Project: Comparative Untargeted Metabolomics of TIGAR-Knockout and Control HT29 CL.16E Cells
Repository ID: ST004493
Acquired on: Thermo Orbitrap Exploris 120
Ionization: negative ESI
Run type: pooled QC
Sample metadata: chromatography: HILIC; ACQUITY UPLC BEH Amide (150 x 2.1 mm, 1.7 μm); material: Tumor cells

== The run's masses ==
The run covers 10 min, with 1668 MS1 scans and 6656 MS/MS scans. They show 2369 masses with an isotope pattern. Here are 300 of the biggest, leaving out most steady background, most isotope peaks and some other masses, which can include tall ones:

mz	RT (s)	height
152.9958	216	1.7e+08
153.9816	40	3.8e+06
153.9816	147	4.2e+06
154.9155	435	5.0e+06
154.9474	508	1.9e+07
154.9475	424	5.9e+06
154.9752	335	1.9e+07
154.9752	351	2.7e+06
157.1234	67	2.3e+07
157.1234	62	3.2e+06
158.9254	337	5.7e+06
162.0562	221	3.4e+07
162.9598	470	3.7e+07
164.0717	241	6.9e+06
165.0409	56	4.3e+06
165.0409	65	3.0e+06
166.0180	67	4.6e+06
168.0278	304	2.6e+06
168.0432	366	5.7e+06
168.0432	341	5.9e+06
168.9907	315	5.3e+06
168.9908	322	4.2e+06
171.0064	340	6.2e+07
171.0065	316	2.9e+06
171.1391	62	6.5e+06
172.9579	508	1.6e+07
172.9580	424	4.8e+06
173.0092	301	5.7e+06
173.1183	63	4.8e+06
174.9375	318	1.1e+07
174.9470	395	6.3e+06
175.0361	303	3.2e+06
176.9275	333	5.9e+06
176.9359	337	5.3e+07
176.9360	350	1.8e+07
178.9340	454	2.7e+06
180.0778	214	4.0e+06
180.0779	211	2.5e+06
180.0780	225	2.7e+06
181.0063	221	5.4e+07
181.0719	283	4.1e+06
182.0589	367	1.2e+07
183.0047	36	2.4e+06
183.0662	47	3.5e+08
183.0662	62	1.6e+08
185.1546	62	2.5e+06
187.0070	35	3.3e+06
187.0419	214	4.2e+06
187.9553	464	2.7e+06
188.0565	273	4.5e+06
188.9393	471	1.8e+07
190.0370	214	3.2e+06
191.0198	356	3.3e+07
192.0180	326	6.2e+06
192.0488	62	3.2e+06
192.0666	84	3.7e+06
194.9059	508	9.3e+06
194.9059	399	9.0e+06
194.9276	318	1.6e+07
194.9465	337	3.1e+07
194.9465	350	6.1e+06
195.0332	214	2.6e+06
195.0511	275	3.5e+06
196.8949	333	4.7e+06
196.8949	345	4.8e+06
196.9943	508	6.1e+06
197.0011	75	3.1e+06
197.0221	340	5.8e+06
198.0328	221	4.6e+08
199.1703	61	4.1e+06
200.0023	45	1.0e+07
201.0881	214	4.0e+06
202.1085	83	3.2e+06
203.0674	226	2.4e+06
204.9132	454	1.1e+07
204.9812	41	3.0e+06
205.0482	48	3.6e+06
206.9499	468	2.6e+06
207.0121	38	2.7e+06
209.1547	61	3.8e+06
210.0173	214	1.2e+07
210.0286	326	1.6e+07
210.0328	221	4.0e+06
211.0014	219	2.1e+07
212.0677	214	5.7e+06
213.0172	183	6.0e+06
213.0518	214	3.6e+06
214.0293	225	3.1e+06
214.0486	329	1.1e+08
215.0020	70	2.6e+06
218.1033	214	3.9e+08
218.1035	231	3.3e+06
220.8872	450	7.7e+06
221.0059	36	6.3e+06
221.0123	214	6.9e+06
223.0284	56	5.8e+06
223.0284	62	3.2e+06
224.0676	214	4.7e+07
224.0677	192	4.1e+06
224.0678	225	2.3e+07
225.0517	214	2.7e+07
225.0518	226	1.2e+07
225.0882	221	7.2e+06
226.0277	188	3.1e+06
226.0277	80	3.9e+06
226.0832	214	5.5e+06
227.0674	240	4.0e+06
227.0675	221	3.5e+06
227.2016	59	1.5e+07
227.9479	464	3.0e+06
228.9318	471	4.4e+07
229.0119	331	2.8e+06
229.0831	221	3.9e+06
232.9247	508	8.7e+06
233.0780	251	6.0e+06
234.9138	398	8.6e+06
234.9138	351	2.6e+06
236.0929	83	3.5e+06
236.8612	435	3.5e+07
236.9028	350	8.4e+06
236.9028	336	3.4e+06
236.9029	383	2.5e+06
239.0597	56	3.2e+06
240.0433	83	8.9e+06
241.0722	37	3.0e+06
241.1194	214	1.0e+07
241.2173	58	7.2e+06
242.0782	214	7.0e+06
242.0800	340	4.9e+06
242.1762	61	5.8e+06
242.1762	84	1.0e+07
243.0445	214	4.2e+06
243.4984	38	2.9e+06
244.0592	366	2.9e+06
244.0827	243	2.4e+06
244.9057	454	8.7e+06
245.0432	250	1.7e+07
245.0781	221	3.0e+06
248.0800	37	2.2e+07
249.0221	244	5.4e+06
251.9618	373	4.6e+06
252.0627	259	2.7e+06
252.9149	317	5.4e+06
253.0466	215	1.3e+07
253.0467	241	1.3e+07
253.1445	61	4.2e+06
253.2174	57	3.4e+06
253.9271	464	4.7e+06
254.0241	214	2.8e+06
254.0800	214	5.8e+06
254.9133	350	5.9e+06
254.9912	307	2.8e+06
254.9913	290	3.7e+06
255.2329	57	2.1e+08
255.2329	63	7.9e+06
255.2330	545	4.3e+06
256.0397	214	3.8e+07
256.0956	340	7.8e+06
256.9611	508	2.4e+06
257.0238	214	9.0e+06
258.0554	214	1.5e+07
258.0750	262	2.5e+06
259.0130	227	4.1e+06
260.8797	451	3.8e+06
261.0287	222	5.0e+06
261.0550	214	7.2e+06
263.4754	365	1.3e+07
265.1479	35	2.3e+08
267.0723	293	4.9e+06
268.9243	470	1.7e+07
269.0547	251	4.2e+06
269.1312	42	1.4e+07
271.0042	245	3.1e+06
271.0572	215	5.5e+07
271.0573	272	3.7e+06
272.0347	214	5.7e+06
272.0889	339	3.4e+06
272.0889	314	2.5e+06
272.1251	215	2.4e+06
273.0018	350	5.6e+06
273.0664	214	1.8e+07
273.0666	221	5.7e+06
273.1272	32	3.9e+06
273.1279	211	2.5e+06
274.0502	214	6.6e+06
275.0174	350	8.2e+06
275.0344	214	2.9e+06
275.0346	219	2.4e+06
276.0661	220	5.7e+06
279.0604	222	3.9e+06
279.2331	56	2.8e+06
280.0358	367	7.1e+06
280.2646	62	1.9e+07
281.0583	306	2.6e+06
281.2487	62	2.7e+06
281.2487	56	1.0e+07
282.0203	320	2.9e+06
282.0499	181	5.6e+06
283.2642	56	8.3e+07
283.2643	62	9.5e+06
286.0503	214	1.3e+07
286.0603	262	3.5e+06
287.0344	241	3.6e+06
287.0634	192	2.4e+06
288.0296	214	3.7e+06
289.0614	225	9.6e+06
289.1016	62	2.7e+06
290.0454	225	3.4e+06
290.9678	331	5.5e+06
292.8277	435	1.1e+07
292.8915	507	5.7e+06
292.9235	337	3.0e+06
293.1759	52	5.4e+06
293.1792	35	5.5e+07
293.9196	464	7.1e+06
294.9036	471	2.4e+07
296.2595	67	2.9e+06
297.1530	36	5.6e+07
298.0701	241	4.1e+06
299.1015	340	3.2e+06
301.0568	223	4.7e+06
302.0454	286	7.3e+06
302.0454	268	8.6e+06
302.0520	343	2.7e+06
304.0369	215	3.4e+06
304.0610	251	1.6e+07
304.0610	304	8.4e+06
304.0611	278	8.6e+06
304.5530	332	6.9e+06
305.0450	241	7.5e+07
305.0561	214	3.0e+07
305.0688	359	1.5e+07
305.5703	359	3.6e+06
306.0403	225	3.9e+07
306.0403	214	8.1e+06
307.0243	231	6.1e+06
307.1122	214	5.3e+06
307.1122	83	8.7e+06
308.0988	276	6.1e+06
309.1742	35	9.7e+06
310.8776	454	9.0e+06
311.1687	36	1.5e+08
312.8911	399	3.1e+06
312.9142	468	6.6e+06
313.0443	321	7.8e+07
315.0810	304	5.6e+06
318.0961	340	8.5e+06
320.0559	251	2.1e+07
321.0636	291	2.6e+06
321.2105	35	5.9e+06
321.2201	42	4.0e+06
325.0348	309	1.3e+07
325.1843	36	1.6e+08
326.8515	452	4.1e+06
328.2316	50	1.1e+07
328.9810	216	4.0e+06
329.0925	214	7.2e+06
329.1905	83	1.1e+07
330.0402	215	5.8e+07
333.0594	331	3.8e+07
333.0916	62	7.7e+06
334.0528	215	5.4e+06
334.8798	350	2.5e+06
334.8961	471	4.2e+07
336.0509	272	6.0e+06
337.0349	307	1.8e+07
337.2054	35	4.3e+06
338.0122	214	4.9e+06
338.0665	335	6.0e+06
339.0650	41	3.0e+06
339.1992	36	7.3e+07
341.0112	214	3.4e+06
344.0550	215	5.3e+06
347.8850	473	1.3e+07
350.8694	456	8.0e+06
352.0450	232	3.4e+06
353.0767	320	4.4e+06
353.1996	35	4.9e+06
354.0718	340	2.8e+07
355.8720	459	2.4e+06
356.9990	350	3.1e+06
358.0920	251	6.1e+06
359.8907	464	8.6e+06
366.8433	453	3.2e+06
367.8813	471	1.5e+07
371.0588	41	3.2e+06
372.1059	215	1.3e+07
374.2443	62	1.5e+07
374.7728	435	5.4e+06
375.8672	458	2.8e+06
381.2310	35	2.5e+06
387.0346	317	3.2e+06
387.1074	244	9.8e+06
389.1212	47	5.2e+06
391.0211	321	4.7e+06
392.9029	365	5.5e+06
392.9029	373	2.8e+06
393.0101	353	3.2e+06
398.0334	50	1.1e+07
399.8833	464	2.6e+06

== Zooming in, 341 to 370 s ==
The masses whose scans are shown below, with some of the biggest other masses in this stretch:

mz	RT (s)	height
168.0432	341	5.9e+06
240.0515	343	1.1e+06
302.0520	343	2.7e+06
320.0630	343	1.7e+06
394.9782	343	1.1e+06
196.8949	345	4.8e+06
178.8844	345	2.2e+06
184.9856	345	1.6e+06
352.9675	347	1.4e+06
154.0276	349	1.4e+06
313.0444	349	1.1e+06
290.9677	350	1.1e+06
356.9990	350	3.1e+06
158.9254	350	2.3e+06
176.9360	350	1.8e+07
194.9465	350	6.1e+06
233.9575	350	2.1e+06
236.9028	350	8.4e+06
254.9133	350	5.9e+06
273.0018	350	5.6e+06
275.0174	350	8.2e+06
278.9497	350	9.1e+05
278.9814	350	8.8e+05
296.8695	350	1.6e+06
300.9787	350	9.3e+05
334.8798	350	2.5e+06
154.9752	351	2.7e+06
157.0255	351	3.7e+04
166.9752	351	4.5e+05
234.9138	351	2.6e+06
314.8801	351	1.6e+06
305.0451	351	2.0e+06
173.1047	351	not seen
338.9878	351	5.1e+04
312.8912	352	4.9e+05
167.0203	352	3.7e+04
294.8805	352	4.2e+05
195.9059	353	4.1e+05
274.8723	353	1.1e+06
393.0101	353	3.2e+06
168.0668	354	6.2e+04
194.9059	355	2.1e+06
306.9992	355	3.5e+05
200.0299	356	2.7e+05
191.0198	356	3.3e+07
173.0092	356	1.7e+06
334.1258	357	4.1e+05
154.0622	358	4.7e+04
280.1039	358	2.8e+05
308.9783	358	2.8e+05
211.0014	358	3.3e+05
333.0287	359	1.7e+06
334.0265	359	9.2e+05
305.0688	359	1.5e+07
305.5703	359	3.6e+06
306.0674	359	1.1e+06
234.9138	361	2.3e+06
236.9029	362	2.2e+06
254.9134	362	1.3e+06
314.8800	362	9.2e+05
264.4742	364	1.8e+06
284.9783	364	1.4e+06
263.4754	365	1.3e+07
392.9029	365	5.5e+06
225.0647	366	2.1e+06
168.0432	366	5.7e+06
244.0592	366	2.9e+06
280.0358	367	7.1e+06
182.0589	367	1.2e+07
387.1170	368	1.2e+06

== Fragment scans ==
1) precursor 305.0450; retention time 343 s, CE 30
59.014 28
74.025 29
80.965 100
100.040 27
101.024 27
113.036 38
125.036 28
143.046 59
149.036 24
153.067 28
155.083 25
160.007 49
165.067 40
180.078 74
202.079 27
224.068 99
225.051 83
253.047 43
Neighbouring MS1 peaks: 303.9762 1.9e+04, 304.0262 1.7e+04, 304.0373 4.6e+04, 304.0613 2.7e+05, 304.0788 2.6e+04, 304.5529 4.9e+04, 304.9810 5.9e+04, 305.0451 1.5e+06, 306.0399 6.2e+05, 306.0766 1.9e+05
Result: Low-mass fragments fit 155.083 C7H11N2O2-, 153.067 C7H9N2O2-, 143.046 C5H7N2O3-, 125.036 C5H5N2O2-, 113.036 C4H5N2O2-, 101.024 C4H5O3-, 100.040 C4H6NO2-, 74.025 C2H4NO2-, 59.014 C2H3O2-.

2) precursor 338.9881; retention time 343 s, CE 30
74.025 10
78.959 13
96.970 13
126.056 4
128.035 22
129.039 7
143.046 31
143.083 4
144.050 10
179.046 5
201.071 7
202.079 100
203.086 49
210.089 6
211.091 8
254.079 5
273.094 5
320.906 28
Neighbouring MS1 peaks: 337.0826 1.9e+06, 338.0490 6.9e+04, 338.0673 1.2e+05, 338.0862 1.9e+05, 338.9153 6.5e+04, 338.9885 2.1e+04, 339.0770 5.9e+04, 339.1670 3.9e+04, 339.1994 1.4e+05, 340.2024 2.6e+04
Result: Low-mass fragments fit 143.046 C5H7N2O3-, 128.035 C5H6NO3-, 74.025 C2H4NO2-. The spectrum may be mixed.

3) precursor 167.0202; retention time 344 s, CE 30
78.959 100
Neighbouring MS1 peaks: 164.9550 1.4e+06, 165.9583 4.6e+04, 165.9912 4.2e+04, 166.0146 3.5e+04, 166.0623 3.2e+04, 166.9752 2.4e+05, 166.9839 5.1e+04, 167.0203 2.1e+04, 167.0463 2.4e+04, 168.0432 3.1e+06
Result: Likely inorganic or metal-containing ion. A better scan would help confirm this. The spectrum may be mixed.

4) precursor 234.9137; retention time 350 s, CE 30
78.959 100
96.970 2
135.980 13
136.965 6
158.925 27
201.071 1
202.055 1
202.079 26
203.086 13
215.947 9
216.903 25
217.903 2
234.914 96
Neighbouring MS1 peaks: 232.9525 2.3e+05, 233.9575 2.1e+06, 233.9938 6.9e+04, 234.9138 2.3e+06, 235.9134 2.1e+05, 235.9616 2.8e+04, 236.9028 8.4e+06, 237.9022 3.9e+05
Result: Likely inorganic or metal-containing ion.

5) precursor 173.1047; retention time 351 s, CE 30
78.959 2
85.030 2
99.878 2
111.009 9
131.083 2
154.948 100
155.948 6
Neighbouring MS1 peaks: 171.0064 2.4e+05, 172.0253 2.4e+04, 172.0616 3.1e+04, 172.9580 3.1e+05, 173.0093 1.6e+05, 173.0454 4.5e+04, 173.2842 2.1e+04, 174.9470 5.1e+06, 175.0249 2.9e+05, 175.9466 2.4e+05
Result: C6H13N4O2-; most likely C6H14N4O2 as [M-H]-. No structure assigned. Some main peaks are unassigned, so the spectrum may be mixed.

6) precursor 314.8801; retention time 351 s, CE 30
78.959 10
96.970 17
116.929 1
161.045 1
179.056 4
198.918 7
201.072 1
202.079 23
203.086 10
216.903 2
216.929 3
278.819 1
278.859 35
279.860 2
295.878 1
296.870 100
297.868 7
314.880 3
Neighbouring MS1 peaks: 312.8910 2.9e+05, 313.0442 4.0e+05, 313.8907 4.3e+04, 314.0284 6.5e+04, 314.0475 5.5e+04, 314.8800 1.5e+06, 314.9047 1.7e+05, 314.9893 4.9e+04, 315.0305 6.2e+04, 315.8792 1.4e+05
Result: Likely inorganic or metal-containing ion.

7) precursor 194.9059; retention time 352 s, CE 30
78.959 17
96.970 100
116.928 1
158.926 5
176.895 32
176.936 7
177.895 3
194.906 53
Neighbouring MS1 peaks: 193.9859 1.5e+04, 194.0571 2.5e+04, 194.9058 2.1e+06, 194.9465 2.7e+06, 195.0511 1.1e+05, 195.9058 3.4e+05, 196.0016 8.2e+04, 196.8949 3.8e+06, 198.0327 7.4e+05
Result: Likely inorganic or metal-containing ion. The spectrum may be mixed.

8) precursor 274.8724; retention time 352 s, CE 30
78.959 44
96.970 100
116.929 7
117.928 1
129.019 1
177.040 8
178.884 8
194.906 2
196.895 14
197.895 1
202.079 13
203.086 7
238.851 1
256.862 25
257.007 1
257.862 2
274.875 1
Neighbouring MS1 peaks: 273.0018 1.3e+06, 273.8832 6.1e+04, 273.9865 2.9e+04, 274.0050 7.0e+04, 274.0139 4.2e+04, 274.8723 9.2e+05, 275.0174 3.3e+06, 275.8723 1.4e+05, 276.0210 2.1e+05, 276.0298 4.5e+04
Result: Likely inorganic or metal-containing ion. The spectrum may be mixed.

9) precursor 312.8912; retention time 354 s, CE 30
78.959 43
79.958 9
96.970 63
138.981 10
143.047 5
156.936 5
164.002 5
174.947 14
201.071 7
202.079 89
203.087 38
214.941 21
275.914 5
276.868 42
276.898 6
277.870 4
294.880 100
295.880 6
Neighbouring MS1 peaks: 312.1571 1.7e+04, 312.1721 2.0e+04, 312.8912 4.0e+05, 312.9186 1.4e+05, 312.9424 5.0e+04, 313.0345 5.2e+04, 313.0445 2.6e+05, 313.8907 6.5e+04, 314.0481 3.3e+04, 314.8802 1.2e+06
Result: Likely inorganic or metal-containing ion. The spectrum may be mixed.

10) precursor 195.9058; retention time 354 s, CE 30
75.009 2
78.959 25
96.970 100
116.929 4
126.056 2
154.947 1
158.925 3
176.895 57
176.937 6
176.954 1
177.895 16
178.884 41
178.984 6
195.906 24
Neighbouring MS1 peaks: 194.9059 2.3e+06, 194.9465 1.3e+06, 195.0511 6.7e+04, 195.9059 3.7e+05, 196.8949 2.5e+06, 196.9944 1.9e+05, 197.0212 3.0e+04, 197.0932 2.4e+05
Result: Likely inorganic or metal-containing ion.

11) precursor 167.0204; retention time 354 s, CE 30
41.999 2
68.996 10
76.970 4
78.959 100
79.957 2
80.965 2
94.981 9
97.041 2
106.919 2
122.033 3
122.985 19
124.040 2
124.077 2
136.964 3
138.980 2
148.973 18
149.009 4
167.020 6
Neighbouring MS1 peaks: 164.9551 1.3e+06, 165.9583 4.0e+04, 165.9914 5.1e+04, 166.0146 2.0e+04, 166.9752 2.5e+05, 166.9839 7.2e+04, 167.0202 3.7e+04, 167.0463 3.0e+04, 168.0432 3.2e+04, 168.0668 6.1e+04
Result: Likely inorganic or metal-containing ion. The spectrum may be mixed.

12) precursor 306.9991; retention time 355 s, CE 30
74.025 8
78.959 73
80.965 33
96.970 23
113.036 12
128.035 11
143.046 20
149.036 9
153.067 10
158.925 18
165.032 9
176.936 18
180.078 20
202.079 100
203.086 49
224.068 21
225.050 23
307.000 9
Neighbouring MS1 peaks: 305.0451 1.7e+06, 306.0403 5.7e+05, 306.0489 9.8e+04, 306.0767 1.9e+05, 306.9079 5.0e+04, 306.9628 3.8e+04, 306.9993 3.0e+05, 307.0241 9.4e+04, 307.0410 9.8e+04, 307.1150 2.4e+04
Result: Ion formula probably C6H13O10P2-. Some main peaks are unassigned, so the spectrum may be mixed. The spectrum may be mixed.

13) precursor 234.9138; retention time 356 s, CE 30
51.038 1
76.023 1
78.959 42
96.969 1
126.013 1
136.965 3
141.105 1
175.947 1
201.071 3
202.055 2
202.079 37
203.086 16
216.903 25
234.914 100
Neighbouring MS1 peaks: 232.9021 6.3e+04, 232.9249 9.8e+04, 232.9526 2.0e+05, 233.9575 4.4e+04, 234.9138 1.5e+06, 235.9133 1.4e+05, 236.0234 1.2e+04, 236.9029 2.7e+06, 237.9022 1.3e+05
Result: Likely inorganic or metal-containing ion.

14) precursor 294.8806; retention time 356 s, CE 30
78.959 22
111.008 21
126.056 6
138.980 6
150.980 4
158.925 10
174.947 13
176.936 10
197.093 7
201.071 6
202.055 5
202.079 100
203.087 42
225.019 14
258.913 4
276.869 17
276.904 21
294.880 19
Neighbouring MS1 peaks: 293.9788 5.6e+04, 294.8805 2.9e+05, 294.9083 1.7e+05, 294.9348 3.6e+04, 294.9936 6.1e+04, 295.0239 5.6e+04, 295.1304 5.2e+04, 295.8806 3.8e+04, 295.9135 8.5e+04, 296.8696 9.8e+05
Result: No annotation. The spectrum may be mixed.

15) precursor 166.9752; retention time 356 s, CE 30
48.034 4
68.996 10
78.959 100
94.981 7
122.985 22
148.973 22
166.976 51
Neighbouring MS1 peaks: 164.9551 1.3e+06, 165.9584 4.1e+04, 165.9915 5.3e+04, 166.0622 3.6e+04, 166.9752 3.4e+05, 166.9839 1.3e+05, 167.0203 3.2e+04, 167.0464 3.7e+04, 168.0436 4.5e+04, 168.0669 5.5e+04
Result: C3H4O6P-; most likely C3H5O6P as [M-H]-. No structure assigned. Likely class: Organic phosphoric acids and derivatives.
Possible structures for C3H5O6P [M-H]- (probability):
  Phosphoenolpyruvate, C=C(OP(=O)(O)O)C(=O)O (0.29)
  phosphono 2-oxopropanoate, CC(=O)C(=O)OP(=O)(O)O (0.04)
  none of these (0.67)
Peak assignments:
  m/z 78.959 O3P-
  m/z 122.985 C2H4O4P-
  m/z 166.976 C3H4O6P- (precursor)

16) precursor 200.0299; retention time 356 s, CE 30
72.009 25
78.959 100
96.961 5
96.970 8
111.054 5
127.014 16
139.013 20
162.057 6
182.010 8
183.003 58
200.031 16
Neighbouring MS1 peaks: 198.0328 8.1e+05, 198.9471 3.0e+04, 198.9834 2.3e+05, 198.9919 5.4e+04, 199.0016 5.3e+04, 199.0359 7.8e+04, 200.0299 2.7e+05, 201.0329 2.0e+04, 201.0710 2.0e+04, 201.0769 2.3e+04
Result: [M-H]- of C9H10ClNO2; best candidate, uncertain: 2-Chloro-phenylalanine, NC(Cc1ccccc1Cl)C(=O)O. Likely class: Carboxylic acids and derivatives. The selected precursor is its M+2 isotope peak.

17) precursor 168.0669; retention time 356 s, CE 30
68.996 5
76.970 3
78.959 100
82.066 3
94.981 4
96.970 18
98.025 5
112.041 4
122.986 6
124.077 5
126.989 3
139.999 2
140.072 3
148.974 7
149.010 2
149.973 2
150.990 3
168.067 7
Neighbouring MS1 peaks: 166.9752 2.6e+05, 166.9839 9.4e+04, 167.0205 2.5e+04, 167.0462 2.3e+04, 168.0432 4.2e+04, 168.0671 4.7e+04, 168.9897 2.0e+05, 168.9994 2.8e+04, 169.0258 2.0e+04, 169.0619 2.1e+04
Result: Likely inorganic or metal-containing ion. The spectrum may be mixed.

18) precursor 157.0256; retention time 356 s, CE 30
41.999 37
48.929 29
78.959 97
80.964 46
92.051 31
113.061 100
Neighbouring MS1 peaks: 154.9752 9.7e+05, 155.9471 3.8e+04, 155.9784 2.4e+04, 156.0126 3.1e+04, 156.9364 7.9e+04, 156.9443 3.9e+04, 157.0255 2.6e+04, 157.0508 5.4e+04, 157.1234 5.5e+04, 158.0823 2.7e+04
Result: Ion formula probably C5H5N2O4-. The spectrum may be mixed.

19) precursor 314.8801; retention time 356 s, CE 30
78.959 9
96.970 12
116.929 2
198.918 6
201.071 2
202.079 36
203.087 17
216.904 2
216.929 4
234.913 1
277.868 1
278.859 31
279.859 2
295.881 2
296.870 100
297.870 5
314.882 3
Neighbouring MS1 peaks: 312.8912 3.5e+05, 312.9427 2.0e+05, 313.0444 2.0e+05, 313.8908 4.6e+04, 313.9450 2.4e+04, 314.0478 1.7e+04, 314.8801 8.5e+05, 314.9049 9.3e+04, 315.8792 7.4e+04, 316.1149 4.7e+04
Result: Likely inorganic or metal-containing ion.

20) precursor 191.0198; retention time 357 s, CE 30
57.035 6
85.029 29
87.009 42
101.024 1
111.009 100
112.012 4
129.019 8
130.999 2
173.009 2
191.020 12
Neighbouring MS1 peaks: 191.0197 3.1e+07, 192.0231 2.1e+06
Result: Neutral formula C6H8O7 ([M-H]-); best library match Citric acid, SMILES O=C(O)CC(O)(CC(=O)O)C(=O)O. (Organic acids and derivatives > Carboxylic acids and derivatives).
Peak assignments:
  m/z 57.035 C3H5O-
  m/z 85.029 C4H5O2-
  m/z 87.009 C3H3O3-
  m/z 111.009 C5H3O3-
  m/z 129.019 C5H5O4-
  m/z 130.999 C4H3O5- (piece *C(O)(CC(=O)O)C(=O)O)
  m/z 173.009 C6H5O6-
  m/z 191.020 C6H7O7- (precursor)

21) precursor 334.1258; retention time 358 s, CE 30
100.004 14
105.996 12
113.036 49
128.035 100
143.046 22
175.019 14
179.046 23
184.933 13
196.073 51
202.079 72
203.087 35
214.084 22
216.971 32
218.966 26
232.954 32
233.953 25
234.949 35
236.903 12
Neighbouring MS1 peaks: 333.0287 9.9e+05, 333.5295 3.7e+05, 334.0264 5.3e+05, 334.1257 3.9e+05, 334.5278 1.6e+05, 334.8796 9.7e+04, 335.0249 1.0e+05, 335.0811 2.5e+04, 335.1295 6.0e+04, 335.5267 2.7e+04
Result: Low-mass fragments fit 143.046 C5H7N2O3-, 128.035 C5H6NO3-, 113.036 C4H5N2O2-, 100.004 C3H2NO3-. The spectrum may be mixed.

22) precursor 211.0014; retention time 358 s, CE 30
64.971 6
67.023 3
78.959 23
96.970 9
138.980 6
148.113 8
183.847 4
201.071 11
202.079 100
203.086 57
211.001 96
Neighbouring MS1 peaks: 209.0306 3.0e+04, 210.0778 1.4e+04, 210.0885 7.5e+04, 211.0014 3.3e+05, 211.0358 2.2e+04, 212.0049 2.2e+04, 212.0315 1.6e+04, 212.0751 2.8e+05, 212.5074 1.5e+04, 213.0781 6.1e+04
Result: C5H8O7P-; most likely C5H9O7P as [M-H]-. No structure assigned. Some main peaks are unassigned, so the spectrum may be mixed.

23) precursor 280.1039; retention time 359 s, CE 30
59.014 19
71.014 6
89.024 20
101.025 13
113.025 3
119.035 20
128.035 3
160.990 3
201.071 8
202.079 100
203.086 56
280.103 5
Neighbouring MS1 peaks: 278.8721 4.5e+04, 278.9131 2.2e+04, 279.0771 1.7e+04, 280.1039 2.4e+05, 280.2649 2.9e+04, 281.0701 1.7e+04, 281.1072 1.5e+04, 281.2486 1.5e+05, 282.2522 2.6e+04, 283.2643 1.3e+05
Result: Low-mass fragments fit 119.035 C4H7O4-, 101.025 C4H5O3-, 89.024 C3H5O3-, 71.014 C3H3O2-, 59.014 C2H3O2-.

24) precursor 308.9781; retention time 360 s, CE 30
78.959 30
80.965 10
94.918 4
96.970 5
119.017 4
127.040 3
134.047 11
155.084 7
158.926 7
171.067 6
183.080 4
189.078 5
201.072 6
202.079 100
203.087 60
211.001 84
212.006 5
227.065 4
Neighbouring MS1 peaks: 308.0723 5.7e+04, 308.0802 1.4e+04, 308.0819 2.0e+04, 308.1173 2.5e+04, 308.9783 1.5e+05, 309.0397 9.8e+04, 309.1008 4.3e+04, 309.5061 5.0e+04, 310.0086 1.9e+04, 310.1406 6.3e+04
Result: C5H11O11P2-; most likely C5H12O11P2 as [M-H]-. No structure assigned. Some main peaks are unassigned, so the spectrum may be mixed. The spectrum may be mixed.

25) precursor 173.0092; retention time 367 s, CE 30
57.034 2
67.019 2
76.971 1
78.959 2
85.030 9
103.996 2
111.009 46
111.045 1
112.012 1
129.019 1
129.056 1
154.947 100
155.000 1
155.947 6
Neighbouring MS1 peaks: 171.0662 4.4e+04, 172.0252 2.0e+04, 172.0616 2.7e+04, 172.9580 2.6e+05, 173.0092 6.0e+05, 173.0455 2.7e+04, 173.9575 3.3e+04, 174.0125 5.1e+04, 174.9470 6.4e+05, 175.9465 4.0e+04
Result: Elutes with scan 20, and the two masses fit one molecule, C6H8O7, as [M-H]- there and [M-H-H2O]- here. That would make the ion C6H5O6-.

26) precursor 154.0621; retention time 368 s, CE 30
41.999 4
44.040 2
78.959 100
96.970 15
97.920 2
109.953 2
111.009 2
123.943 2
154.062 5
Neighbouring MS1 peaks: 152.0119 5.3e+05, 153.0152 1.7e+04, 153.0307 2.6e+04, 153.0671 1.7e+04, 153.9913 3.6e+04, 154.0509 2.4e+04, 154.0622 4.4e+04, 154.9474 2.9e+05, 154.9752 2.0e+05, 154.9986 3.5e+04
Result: Ion formula probably C6H8N3O2-. Some main peaks are unassigned, so the spectrum may be mixed. The spectrum may be mixed.

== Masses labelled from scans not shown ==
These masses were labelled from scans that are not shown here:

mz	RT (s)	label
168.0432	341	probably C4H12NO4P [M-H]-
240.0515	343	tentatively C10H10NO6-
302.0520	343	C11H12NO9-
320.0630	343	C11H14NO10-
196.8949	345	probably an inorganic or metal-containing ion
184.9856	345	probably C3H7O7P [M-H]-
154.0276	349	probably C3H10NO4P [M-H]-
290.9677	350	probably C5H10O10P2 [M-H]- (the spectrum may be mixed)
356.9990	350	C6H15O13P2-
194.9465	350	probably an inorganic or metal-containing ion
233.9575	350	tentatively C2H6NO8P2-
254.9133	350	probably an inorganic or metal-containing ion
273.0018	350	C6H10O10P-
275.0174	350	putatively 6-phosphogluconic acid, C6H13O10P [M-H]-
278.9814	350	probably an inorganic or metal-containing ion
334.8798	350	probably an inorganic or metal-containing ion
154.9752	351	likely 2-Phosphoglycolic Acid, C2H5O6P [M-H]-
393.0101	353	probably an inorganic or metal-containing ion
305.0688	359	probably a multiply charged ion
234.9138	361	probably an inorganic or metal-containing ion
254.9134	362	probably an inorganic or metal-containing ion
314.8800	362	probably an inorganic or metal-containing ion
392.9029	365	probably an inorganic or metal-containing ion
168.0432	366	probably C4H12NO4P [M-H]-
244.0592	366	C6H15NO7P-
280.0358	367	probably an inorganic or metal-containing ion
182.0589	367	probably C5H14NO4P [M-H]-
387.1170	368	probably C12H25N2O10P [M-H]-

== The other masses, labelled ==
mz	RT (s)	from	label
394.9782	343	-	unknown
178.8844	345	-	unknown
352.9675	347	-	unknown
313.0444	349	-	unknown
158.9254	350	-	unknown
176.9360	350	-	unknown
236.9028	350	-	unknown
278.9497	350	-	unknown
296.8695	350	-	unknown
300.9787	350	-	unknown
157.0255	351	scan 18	tentatively C5H5N2O4- (the spectrum may be mixed)
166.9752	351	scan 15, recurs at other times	probably C3H5O6P [M-H]- (perhaps background, or a peak's tail)
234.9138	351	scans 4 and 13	probably an inorganic or metal-containing ion
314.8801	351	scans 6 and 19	probably an inorganic or metal-containing ion
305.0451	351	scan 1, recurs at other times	unknown (perhaps background, or a peak's tail)
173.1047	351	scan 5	probably C6H14N4O2 [M-H]- (the spectrum may be mixed) (not in the survey scan, so doubtful)
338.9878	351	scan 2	unknown
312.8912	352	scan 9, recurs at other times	probably an inorganic or metal-containing ion (perhaps background, or a peak's tail)
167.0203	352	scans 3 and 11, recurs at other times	probably an inorganic or metal-containing ion (perhaps background, or a peak's tail)
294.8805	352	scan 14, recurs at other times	unknown (perhaps background, or a peak's tail)
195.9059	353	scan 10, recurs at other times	probably an inorganic or metal-containing ion (perhaps background, or a peak's tail)
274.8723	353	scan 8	probably an inorganic or metal-containing ion
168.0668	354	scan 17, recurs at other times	probably an inorganic or metal-containing ion (perhaps background, or a peak's tail)
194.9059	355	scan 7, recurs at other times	probably an inorganic or metal-containing ion (perhaps background, or a peak's tail)
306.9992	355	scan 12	tentatively C6H13O10P2- (the spectrum may be mixed)
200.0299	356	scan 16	perhaps an isotope peak of C9H9ClNO2-
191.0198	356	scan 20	putatively Citric acid, C6H8O7 [M-H]-
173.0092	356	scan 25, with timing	probably [M-H-H2O]- of the molecule that gives 191.0198 (putatively Citric acid)
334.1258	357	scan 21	unknown
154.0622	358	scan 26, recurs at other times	tentatively C6H8N3O2- (the spectrum may be mixed) (perhaps background, or a peak's tail)
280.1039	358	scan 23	unknown
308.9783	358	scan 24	probably C5H12O11P2 [M-H]- (the spectrum may be mixed)
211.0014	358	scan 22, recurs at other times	probably C5H9O7P [M-H]- (the spectrum may be mixed) (perhaps background, or a peak's tail)
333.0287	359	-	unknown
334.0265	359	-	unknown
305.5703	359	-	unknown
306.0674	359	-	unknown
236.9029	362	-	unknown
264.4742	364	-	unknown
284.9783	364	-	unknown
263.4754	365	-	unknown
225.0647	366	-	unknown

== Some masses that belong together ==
- At 356 s, 2 masses probably come from one molecule, putatively Citric acid (C6H8O7): 191.0198 [M-H]- and 173.0092 [M-H-H2O]-.